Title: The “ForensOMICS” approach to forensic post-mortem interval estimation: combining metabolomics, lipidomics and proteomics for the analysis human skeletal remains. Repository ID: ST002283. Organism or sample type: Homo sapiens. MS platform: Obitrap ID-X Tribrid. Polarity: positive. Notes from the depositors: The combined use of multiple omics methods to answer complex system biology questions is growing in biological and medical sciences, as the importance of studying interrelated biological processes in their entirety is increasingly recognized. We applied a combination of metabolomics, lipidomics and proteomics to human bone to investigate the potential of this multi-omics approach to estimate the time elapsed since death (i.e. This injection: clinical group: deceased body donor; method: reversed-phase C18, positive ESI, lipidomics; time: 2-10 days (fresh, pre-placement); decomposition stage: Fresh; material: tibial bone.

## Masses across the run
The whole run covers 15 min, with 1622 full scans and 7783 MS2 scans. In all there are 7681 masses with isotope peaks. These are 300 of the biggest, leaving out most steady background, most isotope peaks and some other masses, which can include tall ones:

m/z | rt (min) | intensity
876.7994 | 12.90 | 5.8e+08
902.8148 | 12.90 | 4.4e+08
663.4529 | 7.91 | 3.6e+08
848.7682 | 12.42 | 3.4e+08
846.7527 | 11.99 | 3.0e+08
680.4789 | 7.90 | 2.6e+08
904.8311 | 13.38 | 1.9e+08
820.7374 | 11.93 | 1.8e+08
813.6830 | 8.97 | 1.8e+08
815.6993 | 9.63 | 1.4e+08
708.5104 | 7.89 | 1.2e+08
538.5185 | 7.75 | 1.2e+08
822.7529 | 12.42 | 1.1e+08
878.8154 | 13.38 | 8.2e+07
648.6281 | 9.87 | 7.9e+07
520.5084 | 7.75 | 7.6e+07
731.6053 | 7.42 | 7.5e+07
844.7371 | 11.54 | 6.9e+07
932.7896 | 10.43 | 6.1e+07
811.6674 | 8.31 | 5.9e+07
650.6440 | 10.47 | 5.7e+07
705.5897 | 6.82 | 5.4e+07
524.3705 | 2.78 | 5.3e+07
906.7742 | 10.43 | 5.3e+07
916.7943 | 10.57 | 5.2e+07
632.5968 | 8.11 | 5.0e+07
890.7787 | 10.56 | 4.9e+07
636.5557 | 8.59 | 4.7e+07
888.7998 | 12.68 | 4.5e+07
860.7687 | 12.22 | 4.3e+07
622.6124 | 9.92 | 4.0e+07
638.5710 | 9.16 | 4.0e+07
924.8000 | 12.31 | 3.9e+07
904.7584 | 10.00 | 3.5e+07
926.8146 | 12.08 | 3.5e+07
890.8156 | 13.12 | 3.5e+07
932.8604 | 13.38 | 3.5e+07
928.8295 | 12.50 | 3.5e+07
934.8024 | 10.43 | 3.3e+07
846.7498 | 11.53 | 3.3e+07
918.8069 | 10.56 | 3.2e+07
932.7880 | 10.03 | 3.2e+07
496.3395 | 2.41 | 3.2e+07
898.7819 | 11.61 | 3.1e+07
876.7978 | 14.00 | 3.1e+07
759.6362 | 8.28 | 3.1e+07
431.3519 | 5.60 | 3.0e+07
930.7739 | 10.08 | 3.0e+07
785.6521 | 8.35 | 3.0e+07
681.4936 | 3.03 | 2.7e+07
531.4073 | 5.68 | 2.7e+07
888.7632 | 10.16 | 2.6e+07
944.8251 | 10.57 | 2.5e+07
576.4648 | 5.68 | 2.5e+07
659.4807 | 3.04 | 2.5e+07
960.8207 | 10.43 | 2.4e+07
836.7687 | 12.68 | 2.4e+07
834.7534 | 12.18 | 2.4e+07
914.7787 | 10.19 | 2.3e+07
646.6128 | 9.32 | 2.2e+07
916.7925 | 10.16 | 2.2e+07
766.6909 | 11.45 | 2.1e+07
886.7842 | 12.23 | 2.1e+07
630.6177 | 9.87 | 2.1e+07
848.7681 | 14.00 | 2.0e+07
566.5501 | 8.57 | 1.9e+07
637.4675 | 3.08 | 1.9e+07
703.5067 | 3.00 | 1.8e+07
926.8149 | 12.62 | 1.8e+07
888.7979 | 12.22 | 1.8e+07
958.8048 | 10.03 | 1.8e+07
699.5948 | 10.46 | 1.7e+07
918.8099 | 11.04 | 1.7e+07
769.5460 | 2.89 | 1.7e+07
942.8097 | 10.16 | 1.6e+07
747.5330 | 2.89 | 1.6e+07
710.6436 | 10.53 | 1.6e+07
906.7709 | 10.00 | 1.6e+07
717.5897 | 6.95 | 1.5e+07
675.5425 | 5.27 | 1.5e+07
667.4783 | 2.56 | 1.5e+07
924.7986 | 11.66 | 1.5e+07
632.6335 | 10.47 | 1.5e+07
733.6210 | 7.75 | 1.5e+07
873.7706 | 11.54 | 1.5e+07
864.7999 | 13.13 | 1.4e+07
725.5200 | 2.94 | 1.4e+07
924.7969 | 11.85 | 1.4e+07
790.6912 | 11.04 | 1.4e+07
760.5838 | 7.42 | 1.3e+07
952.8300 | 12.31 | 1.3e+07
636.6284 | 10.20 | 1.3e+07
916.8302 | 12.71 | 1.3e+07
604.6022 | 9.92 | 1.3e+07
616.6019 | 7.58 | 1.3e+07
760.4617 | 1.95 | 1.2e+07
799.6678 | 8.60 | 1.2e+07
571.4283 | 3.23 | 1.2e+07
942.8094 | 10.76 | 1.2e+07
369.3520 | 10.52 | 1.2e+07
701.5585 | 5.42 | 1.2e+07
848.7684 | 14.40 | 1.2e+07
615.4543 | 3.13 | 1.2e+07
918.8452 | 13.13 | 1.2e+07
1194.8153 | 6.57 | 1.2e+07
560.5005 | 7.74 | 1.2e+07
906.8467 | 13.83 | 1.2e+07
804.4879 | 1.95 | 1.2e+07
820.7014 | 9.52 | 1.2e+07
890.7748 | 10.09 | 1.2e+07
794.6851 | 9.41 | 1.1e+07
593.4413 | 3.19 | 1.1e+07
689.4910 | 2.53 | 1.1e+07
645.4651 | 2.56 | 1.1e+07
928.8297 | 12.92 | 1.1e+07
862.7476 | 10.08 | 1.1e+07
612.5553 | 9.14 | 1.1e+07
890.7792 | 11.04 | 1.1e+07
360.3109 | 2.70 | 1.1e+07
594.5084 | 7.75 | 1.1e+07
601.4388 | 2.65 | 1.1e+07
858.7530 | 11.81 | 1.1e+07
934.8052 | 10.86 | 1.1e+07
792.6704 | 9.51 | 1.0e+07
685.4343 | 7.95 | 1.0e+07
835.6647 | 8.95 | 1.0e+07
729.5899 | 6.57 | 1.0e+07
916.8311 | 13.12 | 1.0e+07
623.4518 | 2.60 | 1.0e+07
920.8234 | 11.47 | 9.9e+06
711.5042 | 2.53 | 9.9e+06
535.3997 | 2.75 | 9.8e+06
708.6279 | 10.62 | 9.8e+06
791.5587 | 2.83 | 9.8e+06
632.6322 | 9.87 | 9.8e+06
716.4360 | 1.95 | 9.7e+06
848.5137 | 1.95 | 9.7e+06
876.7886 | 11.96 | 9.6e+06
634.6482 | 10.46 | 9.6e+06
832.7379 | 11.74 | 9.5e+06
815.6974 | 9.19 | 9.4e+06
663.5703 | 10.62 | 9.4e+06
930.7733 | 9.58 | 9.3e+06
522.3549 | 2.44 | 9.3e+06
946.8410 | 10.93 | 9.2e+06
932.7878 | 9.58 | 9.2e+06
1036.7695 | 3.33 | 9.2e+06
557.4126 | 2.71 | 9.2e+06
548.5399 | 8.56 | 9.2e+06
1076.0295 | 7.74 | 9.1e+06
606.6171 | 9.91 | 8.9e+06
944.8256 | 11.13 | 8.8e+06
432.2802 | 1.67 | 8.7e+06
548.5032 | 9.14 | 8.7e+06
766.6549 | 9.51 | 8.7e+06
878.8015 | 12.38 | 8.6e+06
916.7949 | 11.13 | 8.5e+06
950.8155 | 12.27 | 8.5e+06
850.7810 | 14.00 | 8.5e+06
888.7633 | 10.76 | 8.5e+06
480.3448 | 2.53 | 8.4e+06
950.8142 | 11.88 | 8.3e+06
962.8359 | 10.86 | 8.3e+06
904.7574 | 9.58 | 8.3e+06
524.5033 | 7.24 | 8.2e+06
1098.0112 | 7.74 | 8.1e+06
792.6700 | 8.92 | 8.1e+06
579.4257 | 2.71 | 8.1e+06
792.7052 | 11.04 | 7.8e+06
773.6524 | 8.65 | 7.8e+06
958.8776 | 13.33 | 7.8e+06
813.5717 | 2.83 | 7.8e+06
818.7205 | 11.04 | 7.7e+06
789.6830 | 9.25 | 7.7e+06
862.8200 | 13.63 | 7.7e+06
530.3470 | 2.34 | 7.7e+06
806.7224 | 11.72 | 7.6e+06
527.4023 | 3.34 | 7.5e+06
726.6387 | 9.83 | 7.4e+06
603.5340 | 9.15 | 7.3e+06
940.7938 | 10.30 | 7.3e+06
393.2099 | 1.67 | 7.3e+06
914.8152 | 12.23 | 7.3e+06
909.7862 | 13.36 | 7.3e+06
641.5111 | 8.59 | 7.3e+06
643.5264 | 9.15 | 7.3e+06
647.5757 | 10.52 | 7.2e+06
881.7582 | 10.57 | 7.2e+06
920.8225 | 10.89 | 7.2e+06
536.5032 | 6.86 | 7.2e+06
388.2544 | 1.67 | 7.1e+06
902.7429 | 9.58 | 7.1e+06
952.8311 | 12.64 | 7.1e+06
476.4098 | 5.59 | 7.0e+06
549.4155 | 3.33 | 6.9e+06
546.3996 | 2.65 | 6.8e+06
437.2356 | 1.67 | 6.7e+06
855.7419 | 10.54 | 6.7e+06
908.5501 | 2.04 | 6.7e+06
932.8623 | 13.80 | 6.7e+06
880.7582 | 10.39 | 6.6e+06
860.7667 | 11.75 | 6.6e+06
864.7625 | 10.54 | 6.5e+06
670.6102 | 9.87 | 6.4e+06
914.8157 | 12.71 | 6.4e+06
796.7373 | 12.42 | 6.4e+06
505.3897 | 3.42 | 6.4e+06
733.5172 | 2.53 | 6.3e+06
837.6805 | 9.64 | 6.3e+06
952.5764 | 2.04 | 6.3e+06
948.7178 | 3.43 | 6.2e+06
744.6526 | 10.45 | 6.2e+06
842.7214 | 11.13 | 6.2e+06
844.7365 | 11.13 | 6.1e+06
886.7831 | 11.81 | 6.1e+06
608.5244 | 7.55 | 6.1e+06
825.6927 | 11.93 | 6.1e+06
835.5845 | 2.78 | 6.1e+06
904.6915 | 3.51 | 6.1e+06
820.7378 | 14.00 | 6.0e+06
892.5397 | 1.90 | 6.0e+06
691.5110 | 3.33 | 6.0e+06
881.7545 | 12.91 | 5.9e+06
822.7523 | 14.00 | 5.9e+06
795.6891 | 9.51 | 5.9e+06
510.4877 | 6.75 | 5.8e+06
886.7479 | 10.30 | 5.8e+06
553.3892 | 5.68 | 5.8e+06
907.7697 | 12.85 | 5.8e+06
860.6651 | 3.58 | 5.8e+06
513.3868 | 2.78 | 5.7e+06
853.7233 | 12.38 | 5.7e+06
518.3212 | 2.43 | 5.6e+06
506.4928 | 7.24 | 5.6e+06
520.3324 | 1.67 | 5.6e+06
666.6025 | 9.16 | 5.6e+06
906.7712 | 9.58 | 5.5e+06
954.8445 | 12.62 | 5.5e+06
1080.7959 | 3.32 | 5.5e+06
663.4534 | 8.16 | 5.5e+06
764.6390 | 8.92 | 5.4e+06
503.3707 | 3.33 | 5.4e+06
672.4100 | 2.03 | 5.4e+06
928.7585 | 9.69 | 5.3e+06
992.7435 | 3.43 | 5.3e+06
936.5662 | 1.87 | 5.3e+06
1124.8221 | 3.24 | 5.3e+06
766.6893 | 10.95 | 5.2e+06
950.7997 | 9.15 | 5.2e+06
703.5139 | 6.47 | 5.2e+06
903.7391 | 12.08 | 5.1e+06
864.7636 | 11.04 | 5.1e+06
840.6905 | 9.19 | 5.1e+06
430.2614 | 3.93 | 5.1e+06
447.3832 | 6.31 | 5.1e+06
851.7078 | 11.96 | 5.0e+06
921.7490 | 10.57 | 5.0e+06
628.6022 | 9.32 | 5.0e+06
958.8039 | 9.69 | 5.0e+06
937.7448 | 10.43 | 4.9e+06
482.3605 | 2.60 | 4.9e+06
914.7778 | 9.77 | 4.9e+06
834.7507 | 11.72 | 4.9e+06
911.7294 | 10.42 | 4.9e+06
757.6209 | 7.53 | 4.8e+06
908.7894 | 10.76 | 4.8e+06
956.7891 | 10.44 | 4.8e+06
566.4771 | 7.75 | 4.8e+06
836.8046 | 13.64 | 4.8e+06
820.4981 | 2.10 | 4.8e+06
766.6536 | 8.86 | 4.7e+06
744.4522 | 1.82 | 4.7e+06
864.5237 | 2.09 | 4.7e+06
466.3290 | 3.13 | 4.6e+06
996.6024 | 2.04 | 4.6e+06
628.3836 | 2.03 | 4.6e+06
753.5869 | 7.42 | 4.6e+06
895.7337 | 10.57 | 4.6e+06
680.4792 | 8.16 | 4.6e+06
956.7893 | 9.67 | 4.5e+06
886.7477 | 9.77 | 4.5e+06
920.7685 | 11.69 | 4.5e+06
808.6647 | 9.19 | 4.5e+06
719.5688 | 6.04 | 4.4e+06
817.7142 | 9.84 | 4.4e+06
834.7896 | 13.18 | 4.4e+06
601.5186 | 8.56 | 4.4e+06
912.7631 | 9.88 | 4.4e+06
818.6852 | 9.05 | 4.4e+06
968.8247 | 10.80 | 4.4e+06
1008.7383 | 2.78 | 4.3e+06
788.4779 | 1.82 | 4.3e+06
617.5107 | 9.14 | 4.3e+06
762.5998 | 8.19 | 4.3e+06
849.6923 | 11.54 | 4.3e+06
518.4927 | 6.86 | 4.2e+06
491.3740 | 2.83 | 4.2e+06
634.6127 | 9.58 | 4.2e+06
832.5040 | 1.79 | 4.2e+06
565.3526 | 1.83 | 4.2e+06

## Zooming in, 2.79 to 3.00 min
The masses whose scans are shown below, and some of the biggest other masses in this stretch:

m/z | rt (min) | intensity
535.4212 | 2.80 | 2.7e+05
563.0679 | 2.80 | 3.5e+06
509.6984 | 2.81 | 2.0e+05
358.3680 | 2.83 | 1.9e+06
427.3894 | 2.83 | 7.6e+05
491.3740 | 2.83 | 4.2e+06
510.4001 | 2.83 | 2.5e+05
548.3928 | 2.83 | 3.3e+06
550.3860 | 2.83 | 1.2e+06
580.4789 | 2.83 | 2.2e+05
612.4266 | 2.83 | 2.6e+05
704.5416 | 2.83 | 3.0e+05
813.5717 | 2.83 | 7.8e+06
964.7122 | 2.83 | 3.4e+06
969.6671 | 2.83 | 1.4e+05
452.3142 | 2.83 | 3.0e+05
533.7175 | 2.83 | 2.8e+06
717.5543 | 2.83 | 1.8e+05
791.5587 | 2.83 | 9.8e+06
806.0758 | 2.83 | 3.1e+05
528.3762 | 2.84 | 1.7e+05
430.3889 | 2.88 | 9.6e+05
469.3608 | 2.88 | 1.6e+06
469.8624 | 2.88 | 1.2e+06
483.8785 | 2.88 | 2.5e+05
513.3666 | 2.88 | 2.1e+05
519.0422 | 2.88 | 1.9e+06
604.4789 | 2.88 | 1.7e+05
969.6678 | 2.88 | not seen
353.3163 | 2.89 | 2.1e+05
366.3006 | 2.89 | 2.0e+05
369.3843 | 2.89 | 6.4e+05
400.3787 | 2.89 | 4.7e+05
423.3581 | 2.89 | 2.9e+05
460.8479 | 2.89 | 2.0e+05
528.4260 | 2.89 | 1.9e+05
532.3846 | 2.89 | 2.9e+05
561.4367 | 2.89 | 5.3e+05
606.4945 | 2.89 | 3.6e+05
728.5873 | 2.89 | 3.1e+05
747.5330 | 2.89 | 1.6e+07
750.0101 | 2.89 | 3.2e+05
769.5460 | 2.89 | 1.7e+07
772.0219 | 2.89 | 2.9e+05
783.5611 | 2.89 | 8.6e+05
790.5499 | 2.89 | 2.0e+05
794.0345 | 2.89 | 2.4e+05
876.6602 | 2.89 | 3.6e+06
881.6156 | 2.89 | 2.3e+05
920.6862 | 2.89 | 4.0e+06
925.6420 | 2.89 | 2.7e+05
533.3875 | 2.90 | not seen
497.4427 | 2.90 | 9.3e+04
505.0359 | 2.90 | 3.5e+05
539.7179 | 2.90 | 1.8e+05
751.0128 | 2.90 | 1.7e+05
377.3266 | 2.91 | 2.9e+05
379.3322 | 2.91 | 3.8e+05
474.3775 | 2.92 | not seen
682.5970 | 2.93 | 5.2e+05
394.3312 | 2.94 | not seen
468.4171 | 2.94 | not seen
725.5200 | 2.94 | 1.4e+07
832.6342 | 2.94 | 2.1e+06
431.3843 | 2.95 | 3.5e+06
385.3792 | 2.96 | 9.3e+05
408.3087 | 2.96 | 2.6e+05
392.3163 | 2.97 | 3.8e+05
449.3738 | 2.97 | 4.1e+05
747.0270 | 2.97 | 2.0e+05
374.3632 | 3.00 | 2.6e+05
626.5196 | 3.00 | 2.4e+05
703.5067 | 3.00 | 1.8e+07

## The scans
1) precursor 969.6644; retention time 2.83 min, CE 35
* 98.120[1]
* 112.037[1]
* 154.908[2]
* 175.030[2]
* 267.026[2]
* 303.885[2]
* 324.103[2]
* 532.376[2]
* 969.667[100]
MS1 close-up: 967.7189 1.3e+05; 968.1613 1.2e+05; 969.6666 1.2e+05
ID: Best ion formula, uncertain: C48H98NaO17+. This ion alone may not settle the call.

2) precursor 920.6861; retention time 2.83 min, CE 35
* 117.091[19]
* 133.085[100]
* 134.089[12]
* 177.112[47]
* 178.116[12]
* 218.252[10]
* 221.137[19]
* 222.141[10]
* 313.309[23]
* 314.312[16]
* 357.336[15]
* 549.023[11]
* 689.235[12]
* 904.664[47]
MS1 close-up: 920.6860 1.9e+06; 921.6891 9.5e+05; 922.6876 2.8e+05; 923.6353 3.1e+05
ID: [M+NH4]+ of C46H94O16; a weak lead is CCCCCCCCCCCCCCCCOCCOCCOCCOCCOCCOCCOCCOCCOCCOCCOCCOCCOCCOCCOCCO or something close to it. Confidence 0.53.
Assigned peaks:
  m/z 117.091 C6H13O2+
  m/z 177.112 C8H17O4+
  m/z 221.137 C10H21O5+
  m/z 313.309 C20H41O2+
  m/z 357.336 C22H45O3+

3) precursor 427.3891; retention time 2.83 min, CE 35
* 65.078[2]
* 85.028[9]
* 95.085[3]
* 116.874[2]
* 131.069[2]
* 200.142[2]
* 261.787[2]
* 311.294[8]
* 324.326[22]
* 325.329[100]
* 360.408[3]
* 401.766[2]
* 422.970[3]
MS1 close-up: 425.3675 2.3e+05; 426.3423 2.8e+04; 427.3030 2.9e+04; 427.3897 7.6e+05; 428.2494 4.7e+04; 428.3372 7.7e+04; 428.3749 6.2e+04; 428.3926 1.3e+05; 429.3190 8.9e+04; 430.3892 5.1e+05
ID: Best ion formula, uncertain: C25H51N2O3+. A better scan would help confirm this. Much of the strong signal is not assigned to this ion.

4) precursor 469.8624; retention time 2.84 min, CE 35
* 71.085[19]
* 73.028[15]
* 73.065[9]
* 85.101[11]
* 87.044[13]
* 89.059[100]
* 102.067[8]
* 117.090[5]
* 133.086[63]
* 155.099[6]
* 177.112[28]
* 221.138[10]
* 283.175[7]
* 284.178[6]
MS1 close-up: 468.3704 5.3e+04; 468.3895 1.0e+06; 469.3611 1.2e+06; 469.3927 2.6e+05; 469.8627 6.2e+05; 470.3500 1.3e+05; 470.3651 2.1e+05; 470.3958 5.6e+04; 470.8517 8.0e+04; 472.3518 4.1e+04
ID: Low-mass fragments fit 89.059 C4H9O2+, 87.044 C4H7O2+, 85.101 C6H13+, 73.065 C4H9O+, 73.028 C3H5O2+, 71.085 C5H11+. No confident formula. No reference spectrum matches. The spectrum may be mixed.

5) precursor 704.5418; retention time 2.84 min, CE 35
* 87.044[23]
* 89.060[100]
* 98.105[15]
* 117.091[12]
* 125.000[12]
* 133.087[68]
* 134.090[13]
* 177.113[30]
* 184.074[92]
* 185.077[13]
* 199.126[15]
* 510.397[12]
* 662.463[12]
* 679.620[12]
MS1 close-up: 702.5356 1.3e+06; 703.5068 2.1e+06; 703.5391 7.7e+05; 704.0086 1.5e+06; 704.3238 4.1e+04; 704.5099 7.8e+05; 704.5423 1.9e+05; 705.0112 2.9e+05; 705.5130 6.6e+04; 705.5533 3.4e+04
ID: Low-mass fragments fit 89.060 C4H9O2+, 87.044 C4H7O2+. No confident formula. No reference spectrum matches. The spectrum may be mixed.

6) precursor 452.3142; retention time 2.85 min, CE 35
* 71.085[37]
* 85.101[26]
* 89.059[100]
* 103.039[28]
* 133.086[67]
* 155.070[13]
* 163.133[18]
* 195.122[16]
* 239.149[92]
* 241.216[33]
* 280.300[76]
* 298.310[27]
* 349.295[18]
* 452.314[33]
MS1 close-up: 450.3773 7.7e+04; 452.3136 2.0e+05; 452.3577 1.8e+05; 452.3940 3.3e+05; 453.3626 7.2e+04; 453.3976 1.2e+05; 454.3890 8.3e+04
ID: Best ion formula, uncertain: C22H47NO6P+. Confidence 0.66. The spectrum may be mixed.
Assigned peaks:
  m/z 71.085 C5H11+
  m/z 85.101 C6H13+
  m/z 103.039 C4H7O3+
  m/z 155.070 C8H11O3+
  m/z 163.133 C8H19O3+
  m/z 241.216 C15H29O2+
  m/z 280.300 C19H38N+ (C3H9O6P lost)
  m/z 298.310 C19H40NO+ (C3H7O5P lost)
  m/z 452.314 C22H47NO6P+ (precursor)

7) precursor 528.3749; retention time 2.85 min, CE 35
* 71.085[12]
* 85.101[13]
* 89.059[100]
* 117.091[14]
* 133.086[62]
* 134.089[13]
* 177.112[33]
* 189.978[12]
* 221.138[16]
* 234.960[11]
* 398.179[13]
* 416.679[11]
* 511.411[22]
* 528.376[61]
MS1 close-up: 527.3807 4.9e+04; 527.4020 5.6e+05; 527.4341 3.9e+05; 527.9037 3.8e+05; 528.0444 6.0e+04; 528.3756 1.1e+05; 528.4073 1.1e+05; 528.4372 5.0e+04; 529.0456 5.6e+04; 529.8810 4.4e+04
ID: Low-mass fragments fit 117.091 C6H13O2+, 89.059 C4H9O2+, 85.101 C6H13+, 71.085 C5H11+. No confident formula. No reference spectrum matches. The spectrum may be mixed.

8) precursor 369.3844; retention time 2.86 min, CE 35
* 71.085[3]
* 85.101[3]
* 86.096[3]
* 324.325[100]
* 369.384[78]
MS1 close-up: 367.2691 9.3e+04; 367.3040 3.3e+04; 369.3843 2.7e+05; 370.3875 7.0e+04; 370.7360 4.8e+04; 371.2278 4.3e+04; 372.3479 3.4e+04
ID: Likely Stearamidopropyl dimethylamine, CCCCCCCCCCCCCCCCCC(=O)NCCCN(C)C or a close isomer (C23H48N2O, [M+H]+). Confidence 0.81. Likely class: Fatty Acyls.
Assigned peaks:
  m/z 324.325 C21H42NO+ (C2H7N lost)
  m/z 369.384 C23H49N2O+ (precursor)

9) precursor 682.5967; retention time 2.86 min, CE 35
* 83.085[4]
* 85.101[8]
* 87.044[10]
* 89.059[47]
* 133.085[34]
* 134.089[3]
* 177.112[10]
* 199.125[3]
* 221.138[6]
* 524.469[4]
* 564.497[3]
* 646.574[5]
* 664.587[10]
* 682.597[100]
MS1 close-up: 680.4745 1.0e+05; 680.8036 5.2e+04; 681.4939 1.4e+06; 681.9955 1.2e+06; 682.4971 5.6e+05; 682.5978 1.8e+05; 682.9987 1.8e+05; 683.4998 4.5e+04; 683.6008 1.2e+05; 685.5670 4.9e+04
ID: Best ion formula, uncertain: C41H80NO6+. Confidence 0.61. The spectrum may be mixed.
Assigned peaks:
  m/z 83.085 C6H11+
  m/z 85.101 C6H13+
  m/z 87.044 C4H7O2+
  m/z 564.497 C35H66NO4+ (C6H14O2 lost)
  m/z 646.574 C41H76NO4+ (2 H2O lost)
  m/z 664.587 C41H78NO5+ (H2O lost)
  m/z 682.597 C41H80NO6+ (precursor)

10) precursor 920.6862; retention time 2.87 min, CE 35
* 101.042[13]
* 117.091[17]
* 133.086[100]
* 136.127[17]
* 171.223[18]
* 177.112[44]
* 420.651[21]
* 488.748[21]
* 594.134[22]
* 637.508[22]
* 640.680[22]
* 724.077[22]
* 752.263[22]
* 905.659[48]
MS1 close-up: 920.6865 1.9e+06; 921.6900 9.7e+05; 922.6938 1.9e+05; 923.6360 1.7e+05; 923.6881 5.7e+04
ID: Best ion formula, uncertain: C46H98NO16+. A better scan would help confirm this.

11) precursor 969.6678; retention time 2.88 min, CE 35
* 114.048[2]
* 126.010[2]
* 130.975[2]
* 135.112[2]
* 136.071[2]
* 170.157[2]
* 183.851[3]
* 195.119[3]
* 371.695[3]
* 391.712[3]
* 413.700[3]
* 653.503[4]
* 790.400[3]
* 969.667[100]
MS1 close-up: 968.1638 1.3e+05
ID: Composition C48H98NaO17+; not identified further. This ion alone may not settle the call.

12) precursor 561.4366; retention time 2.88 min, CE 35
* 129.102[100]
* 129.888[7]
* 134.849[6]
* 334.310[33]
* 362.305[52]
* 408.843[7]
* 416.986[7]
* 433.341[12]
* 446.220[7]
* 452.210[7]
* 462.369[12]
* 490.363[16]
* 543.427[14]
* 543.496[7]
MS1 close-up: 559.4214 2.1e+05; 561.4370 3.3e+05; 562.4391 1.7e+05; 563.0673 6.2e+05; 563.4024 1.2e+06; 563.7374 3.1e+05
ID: Best ion formula, uncertain: C32H57N4O4+. Confidence 0.73.
Assigned peaks:
  m/z 129.102 C6H13N2O+
  m/z 334.310 C22H40NO+
  m/z 362.305 C23H40NO2+ (C9H17N3O2 lost)
  m/z 433.341 C26H45N2O3+ (C6H12N2O lost)
  m/z 490.363 C28H48N3O4+ (C4H9N lost)
  m/z 543.427 C32H55N4O3+ (H2O lost)

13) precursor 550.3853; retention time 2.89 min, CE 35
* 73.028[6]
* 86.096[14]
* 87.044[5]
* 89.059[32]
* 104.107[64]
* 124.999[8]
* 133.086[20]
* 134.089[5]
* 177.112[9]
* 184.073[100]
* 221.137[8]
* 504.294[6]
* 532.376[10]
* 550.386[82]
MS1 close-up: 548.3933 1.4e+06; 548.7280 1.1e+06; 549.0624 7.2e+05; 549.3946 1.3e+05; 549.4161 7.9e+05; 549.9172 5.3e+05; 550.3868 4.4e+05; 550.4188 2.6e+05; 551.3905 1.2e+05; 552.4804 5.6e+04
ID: [M+H]+ of LPC 20:1, C28H56NO7P. Confidence 0.93.
Assigned peaks:
  m/z 73.028 C3H5O2+
  m/z 86.096 C5H12N+
  m/z 87.044 C4H7O2+
  m/z 104.107 C5H14NO+
  m/z 124.999 C2H6O4P+
  m/z 184.073 C5H15NO4P+
  m/z 532.376 C28H55NO6P+ (H2O lost)
  m/z 550.386 C28H57NO7P+ (precursor)

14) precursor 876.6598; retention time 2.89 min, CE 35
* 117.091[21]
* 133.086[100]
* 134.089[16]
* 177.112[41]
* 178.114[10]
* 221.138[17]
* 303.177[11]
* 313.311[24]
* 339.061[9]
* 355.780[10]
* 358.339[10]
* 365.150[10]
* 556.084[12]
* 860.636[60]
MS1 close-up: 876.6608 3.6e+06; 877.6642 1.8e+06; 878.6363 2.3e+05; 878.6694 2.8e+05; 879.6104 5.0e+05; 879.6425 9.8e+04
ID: [M+NH4]+ of C44H90O15; a weak lead is CCCCCCCCCCCCCCCCOCCOCCOCCOCCOCCOCCOCCOCCOCCOCCOCCOCCOCCOCCO or something close to it. Confidence 0.53.
Assigned peaks:
  m/z 117.091 C6H13O2+
  m/z 177.112 C8H17O4+
  m/z 221.138 C10H21O5+

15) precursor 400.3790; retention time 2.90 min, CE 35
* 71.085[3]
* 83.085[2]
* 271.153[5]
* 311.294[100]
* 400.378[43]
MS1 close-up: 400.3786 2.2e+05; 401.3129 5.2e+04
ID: [M]+ of C24H50NO3; a weak lead is 2-hydroxyethyl-dimethyl-(2-octadecanoyloxyethyl)azanium, CCCCCCCCCCCCCCCCCC(=O)OCC[N+](C)(C)CCO or something close to it. Confidence 0.51.
Candidates for C24H50NO3 [M]+, with the chance of each:
  2-hydroxyethyl-dimethyl-(2-octadecanoyloxyethyl)azanium, CCCCCCCCCCCCCCCCCC(=O)OCC[N+](C)(C)CCO, p=0.41
  something else, p=0.59
Assigned peaks:
  m/z 311.294 C20H39O2+ (C4H11NO lost)
  m/z 400.378 C24H50NO3+ (precursor)

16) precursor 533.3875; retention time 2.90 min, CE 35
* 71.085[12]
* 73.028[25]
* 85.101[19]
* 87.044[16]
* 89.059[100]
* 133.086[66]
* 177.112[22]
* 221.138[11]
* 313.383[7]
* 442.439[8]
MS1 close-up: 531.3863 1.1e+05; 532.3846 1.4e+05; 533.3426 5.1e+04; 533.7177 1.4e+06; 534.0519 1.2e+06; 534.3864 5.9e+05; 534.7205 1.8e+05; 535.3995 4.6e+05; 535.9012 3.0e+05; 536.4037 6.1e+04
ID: Low-mass fragments fit 89.059 C4H9O2+, 87.044 C4H7O2+, 85.101 C6H13+, 73.028 C3H5O2+, 71.085 C5H11+. Ranked ion formulas (unconfirmed): C29H57O6S+, score 0.08. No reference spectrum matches.

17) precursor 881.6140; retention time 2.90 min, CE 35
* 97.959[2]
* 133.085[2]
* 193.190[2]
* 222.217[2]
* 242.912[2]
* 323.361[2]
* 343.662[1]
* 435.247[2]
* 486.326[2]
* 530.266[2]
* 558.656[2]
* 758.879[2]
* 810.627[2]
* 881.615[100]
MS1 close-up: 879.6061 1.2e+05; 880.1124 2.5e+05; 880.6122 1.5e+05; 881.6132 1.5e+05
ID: Comes out with scan 14, and together they fit one molecule, C44H90O15, as [M+NH4]+ there and [M+Na]+ here. So this ion is probably C44H90NaO15+.

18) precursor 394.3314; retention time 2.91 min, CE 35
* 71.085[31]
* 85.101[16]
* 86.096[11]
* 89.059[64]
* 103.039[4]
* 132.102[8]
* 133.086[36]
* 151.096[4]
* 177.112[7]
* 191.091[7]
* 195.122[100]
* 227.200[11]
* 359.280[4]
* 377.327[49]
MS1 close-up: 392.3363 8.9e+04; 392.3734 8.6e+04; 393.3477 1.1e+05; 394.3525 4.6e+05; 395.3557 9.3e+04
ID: Low-mass fragments fit 132.102 C6H14NO2+, 89.059 C4H9O2+, 86.096 C5H12N+, 85.101 C6H13+, 71.085 C5H11+. No confident formula. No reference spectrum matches.

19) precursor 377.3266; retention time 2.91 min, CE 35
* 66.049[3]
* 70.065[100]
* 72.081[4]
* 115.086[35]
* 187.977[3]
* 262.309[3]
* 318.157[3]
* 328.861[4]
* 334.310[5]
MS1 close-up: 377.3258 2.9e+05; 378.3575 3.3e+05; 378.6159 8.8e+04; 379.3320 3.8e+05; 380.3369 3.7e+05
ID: Ranked ion formulas (unconfirmed): C22H41N4O+, score 0.73. If right, neutral C22H40N4O, [M+H]+. Under C22H41N4O+: assigned ions: 115.086 C5H11N2O+, 70.065 C4H8N+. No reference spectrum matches.

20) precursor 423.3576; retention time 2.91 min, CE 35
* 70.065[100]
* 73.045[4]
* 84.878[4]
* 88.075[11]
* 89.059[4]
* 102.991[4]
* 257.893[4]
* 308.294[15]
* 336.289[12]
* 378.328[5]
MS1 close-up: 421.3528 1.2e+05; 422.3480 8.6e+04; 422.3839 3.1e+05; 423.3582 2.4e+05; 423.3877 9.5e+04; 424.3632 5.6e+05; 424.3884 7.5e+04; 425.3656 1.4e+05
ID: Low-mass fragments fit 88.075 C4H10NO+, 70.065 C4H8N+. No confident formula. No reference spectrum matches.

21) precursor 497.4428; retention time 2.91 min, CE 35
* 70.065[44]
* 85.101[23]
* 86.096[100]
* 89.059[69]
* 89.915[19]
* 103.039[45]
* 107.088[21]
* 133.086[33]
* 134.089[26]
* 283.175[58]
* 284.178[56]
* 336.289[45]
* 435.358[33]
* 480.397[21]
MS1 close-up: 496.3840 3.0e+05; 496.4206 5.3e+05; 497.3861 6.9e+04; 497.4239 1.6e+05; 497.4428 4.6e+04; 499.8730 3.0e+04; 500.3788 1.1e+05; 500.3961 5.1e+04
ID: Low-mass fragments fit 103.039 C4H7O3+, 89.059 C4H9O2+, 86.096 C5H12N+, 85.101 C6H13+, 70.065 C4H8N+. No confident formula. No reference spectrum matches. The spectrum may be mixed.

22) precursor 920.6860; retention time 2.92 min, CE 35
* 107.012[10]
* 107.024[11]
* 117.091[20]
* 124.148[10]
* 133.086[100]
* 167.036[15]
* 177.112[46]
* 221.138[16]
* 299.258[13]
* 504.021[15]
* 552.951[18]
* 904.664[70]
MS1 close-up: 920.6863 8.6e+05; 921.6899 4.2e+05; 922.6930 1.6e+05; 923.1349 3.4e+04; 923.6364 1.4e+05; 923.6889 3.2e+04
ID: [M+NH4]+ of C46H94O16; a weak lead is CCCCCCCCCCCCCCCCOCCOCCOCCOCCOCCOCCOCCOCCOCCOCCOCCOCCOCCOCCOCCO or something close to it. Confidence 0.51.
Assigned peaks:
  m/z 117.091 C6H13O2+
  m/z 177.112 C8H17O4+
  m/z 221.138 C10H21O5+

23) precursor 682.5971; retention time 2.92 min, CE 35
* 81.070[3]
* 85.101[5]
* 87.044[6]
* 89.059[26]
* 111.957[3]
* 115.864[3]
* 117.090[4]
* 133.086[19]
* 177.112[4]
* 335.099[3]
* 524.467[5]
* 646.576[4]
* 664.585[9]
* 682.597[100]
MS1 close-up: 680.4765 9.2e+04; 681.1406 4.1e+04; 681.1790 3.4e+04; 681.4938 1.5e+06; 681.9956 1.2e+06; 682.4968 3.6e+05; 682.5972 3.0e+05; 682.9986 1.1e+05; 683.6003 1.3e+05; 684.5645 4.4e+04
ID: Composition C41H80NO6+; not identified further. Confidence 0.97.
Assigned peaks:
  m/z 81.070 C6H9+
  m/z 85.101 C6H13+
  m/z 87.044 C4H7O2+
  m/z 117.090 C6H13O2+
  m/z 524.467 C32H62NO4+ (C9H18O2 lost)
  m/z 646.576 C41H76NO4+ (2 H2O lost)
  m/z 664.585 C41H78NO5+ (H2O lost)
  m/z 682.597 C41H80NO6+ (precursor)

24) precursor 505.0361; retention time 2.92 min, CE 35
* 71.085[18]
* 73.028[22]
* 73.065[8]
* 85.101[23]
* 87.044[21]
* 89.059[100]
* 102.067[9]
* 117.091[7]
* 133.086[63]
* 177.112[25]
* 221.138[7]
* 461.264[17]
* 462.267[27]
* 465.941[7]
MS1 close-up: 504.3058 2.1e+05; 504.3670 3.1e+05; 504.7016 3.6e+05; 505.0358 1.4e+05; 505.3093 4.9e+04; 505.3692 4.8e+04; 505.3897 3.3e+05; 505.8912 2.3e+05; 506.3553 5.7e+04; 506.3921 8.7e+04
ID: Low-mass fragments fit 117.091 C6H13O2+, 89.059 C4H9O2+, 87.044 C4H7O2+, 85.101 C6H13+, 73.065 C4H9O+, 73.028 C3H5O2+, 71.085 C5H11+. Ranked ion formulas (unconfirmed): C18H18O15P+, score 0.08. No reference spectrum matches. The spectrum may be mixed.

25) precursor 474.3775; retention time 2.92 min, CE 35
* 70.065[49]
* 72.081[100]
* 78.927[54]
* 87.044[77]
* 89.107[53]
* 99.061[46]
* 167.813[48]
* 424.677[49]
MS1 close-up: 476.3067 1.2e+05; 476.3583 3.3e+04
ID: Best ion formula, uncertain: C26H52NO6+. A better scan would help confirm this.

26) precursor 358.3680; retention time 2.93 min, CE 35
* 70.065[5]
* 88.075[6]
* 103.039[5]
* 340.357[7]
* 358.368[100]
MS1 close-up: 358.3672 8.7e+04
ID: Composition C22H48NO2+; not identified further. Confidence 1.00.
Assigned peaks:
  m/z 70.065 C4H8N+
  m/z 88.075 C4H10NO+
  m/z 340.357 C22H46NO+ (H2O lost)
  m/z 358.368 C22H48NO2+ (precursor)

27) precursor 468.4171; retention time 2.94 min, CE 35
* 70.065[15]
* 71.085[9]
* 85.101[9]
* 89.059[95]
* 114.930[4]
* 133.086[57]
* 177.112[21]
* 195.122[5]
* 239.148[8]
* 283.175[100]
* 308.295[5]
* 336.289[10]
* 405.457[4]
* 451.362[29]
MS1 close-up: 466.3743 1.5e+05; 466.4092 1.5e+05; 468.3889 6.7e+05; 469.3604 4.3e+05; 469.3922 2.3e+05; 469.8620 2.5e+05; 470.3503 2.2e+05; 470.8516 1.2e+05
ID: Low-mass fragments fit 89.059 C4H9O2+, 85.101 C6H13+, 71.085 C5H11+, 70.065 C4H8N+. No confident formula. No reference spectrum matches.

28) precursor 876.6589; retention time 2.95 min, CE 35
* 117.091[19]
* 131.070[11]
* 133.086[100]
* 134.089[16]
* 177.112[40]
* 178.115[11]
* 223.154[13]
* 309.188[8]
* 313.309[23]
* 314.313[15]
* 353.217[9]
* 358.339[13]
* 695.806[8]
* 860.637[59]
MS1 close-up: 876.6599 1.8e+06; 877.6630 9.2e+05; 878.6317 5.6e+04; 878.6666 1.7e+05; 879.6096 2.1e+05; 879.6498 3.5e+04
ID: [M+NH4]+ of C44H90O15; a weak lead is CCCCCCCCCCCCCCCCOCCOCCOCCOCCOCCOCCOCCOCCOCCOCCOCCOCCOCCOCCO or something close to it. Confidence 0.53.
Assigned peaks:
  m/z 117.091 C6H13O2+
  m/z 131.070 C6H11O3+
  m/z 177.112 C8H17O4+
  m/z 223.154 C10H23O5+
  m/z 313.309 C20H41O2+
  m/z 353.217 C16H33O8+

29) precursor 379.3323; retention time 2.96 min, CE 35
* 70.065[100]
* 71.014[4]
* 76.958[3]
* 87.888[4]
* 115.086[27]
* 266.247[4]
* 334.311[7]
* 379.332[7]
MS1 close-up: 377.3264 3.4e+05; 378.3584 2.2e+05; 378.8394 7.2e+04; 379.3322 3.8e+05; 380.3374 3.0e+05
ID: Low-mass fragments fit 115.086 C5H11N2O+, 70.065 C4H8N+. No confident formula. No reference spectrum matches.

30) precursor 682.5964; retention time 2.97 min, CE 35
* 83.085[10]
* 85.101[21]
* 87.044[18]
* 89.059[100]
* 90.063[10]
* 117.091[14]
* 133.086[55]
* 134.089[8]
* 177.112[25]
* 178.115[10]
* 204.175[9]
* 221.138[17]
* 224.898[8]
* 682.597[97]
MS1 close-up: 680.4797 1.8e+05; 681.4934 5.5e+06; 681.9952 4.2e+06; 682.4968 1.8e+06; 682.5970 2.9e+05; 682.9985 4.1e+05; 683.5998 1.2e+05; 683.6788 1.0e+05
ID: Best ion formula, uncertain: C41H80NO6+. Confidence 0.61. The spectrum may be mixed.
Assigned peaks:
  m/z 83.085 C6H11+
  m/z 85.101 C6H13+
  m/z 87.044 C4H7O2+
  m/z 117.091 C6H13O2+
  m/z 682.597 C41H80NO6+ (precursor)

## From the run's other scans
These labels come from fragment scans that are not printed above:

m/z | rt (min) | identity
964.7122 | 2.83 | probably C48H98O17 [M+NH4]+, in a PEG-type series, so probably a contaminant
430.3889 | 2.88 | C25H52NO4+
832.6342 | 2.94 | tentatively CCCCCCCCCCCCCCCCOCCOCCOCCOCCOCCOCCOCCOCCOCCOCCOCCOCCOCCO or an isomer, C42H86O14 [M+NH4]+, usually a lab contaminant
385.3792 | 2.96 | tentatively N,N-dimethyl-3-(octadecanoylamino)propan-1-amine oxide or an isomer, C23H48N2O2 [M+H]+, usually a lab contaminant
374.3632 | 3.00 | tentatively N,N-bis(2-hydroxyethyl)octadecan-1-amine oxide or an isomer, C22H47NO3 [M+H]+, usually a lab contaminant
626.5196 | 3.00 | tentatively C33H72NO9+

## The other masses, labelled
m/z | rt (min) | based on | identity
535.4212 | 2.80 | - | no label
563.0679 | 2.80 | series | probably a PEG-type polymer or detergent, in a series 44.026 Da apart in neutral mass
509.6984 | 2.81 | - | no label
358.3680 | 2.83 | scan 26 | C22H48NO2+
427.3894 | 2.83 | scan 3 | tentatively C25H51N2O3+ (the spectrum may be mixed)
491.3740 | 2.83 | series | probably a PEG-type polymer or detergent, in a series 44.026 Da apart in neutral mass
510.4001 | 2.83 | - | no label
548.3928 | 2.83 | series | probably a PEG-type polymer or detergent, in a series 44.026 Da apart in neutral mass
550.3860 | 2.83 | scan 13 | LPC 20:1, C28H56NO7P [M+H]+
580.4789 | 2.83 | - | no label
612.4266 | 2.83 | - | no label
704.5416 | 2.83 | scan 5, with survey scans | probably an isotope peak of 703.5388
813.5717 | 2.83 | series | probably a PEG-type polymer or detergent, in a series 44.026 Da apart in neutral mass
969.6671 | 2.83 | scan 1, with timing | probably [M+Na]+ of the molecule that gives 964.7122 (C48H98O17), in a PEG-type series, so probably a contaminant
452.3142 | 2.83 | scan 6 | tentatively C22H47NO6P+ (the spectrum may be mixed)
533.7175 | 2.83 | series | probably a PEG-type polymer or detergent, in a series 44.026 Da apart in neutral mass
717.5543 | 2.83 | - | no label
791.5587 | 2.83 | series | probably a PEG-type polymer or detergent, in a series 44.026 Da apart in neutral mass
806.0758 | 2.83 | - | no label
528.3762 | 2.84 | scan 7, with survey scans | probably an isotope peak of 528.0427
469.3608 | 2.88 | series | probably a PEG-type polymer or detergent, in a series 44.026 Da apart in neutral mass
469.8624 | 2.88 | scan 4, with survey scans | probably an isotope peak of 469.3608
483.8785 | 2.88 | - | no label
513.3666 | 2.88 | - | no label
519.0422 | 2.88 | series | probably a PEG-type polymer or detergent, in a series 44.026 Da apart in neutral mass
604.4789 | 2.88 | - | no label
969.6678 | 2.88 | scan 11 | probably C48H98NaO17+ (not in the survey scan, so doubtful)
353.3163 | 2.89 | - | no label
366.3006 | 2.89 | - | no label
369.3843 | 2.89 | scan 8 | likely Stearamidopropyl dimethylamine or an isomer, C23H48N2O [M+H]+, usually a lab contaminant
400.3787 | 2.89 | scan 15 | tentatively 2-hydroxyethyl-dimethyl-(2-octadecanoyloxyethyl)azanium or an isomer, C24H50NO3 [M]+, usually a lab contaminant
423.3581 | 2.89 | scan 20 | no label
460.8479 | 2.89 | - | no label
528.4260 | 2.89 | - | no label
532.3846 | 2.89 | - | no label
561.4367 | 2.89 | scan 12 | tentatively C32H57N4O4+
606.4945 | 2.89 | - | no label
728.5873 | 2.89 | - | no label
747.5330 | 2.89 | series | probably a PEG-type polymer or detergent, in a series 44.026 Da apart in neutral mass
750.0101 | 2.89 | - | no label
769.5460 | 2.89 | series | probably a PEG-type polymer or detergent, in a series 44.026 Da apart in neutral mass
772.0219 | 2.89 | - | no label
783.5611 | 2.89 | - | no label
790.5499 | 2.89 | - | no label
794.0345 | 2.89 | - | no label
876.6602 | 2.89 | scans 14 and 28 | tentatively CCCCCCCCCCCCCCCCOCCOCCOCCOCCOCCOCCOCCOCCOCCOCCOCCOCCOCCOCCO or an isomer, C44H90O15 [M+NH4]+, usually a lab contaminant
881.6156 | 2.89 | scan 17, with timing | probably [M+Na]+ of the molecule that gives 876.6602 (C44H90O15), usually a lab contaminant
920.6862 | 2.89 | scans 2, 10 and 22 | tentatively CCCCCCCCCCCCCCCCOCCOCCOCCOCCOCCOCCOCCOCCOCCOCCOCCOCCOCCOCCOCCO or an isomer, C46H94O16 [M+NH4]+, usually a lab contaminant
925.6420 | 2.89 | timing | probably [M+Na]+ of the molecule that gives 920.6862 (C46H94O16), usually a lab contaminant
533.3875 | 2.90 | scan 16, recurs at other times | no label (perhaps background, or a peak's tail)
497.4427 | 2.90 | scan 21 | no label
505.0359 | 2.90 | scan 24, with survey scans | probably an isotope peak of 504.3672
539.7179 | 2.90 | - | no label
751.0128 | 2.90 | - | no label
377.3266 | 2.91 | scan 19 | no label
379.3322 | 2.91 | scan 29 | no label
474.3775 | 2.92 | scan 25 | tentatively C26H52NO6+ (not in the survey scan, so doubtful)
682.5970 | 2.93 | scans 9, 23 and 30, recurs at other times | tentatively C41H80NO6+ (the spectrum may be mixed) (perhaps background, or a peak's tail)
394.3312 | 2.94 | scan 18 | no label
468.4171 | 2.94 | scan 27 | no label
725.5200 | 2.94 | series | probably a PEG-type polymer or detergent, in a series 44.026 Da apart in neutral mass
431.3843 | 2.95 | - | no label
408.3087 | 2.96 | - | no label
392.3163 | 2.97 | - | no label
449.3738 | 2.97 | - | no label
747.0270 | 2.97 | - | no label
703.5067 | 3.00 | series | probably a PEG-type polymer or detergent, in a series 44.026 Da apart in neutral mass

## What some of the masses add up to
- At 2.83 min, 2 masses probably come from one molecule, C48H98O17, in a PEG-type series, so probably a contaminant: 964.7122 [M+NH4]+ and 969.6671 [M+Na]+.
- At 2.89 min, 2 masses probably come from one molecule, tentatively CCCCCCCCCCCCCCCCOCCOCCOCCOCCOCCOCCOCCOCCOCCOCCOCCOCCOCCOCCOCCO or an isomer (C46H94O16), usually a lab contaminant: 920.6862 [M+NH4]+ and 925.6420 [M+Na]+.
- At 2.89 min, 2 masses probably come from one molecule, tentatively CCCCCCCCCCCCCCCCOCCOCCOCCOCCOCCOCCOCCOCCOCCOCCOCCOCCOCCOCCO or an isomer (C44H90O15), usually a lab contaminant: 876.6602 [M+NH4]+ and 881.6156 [M+Na]+.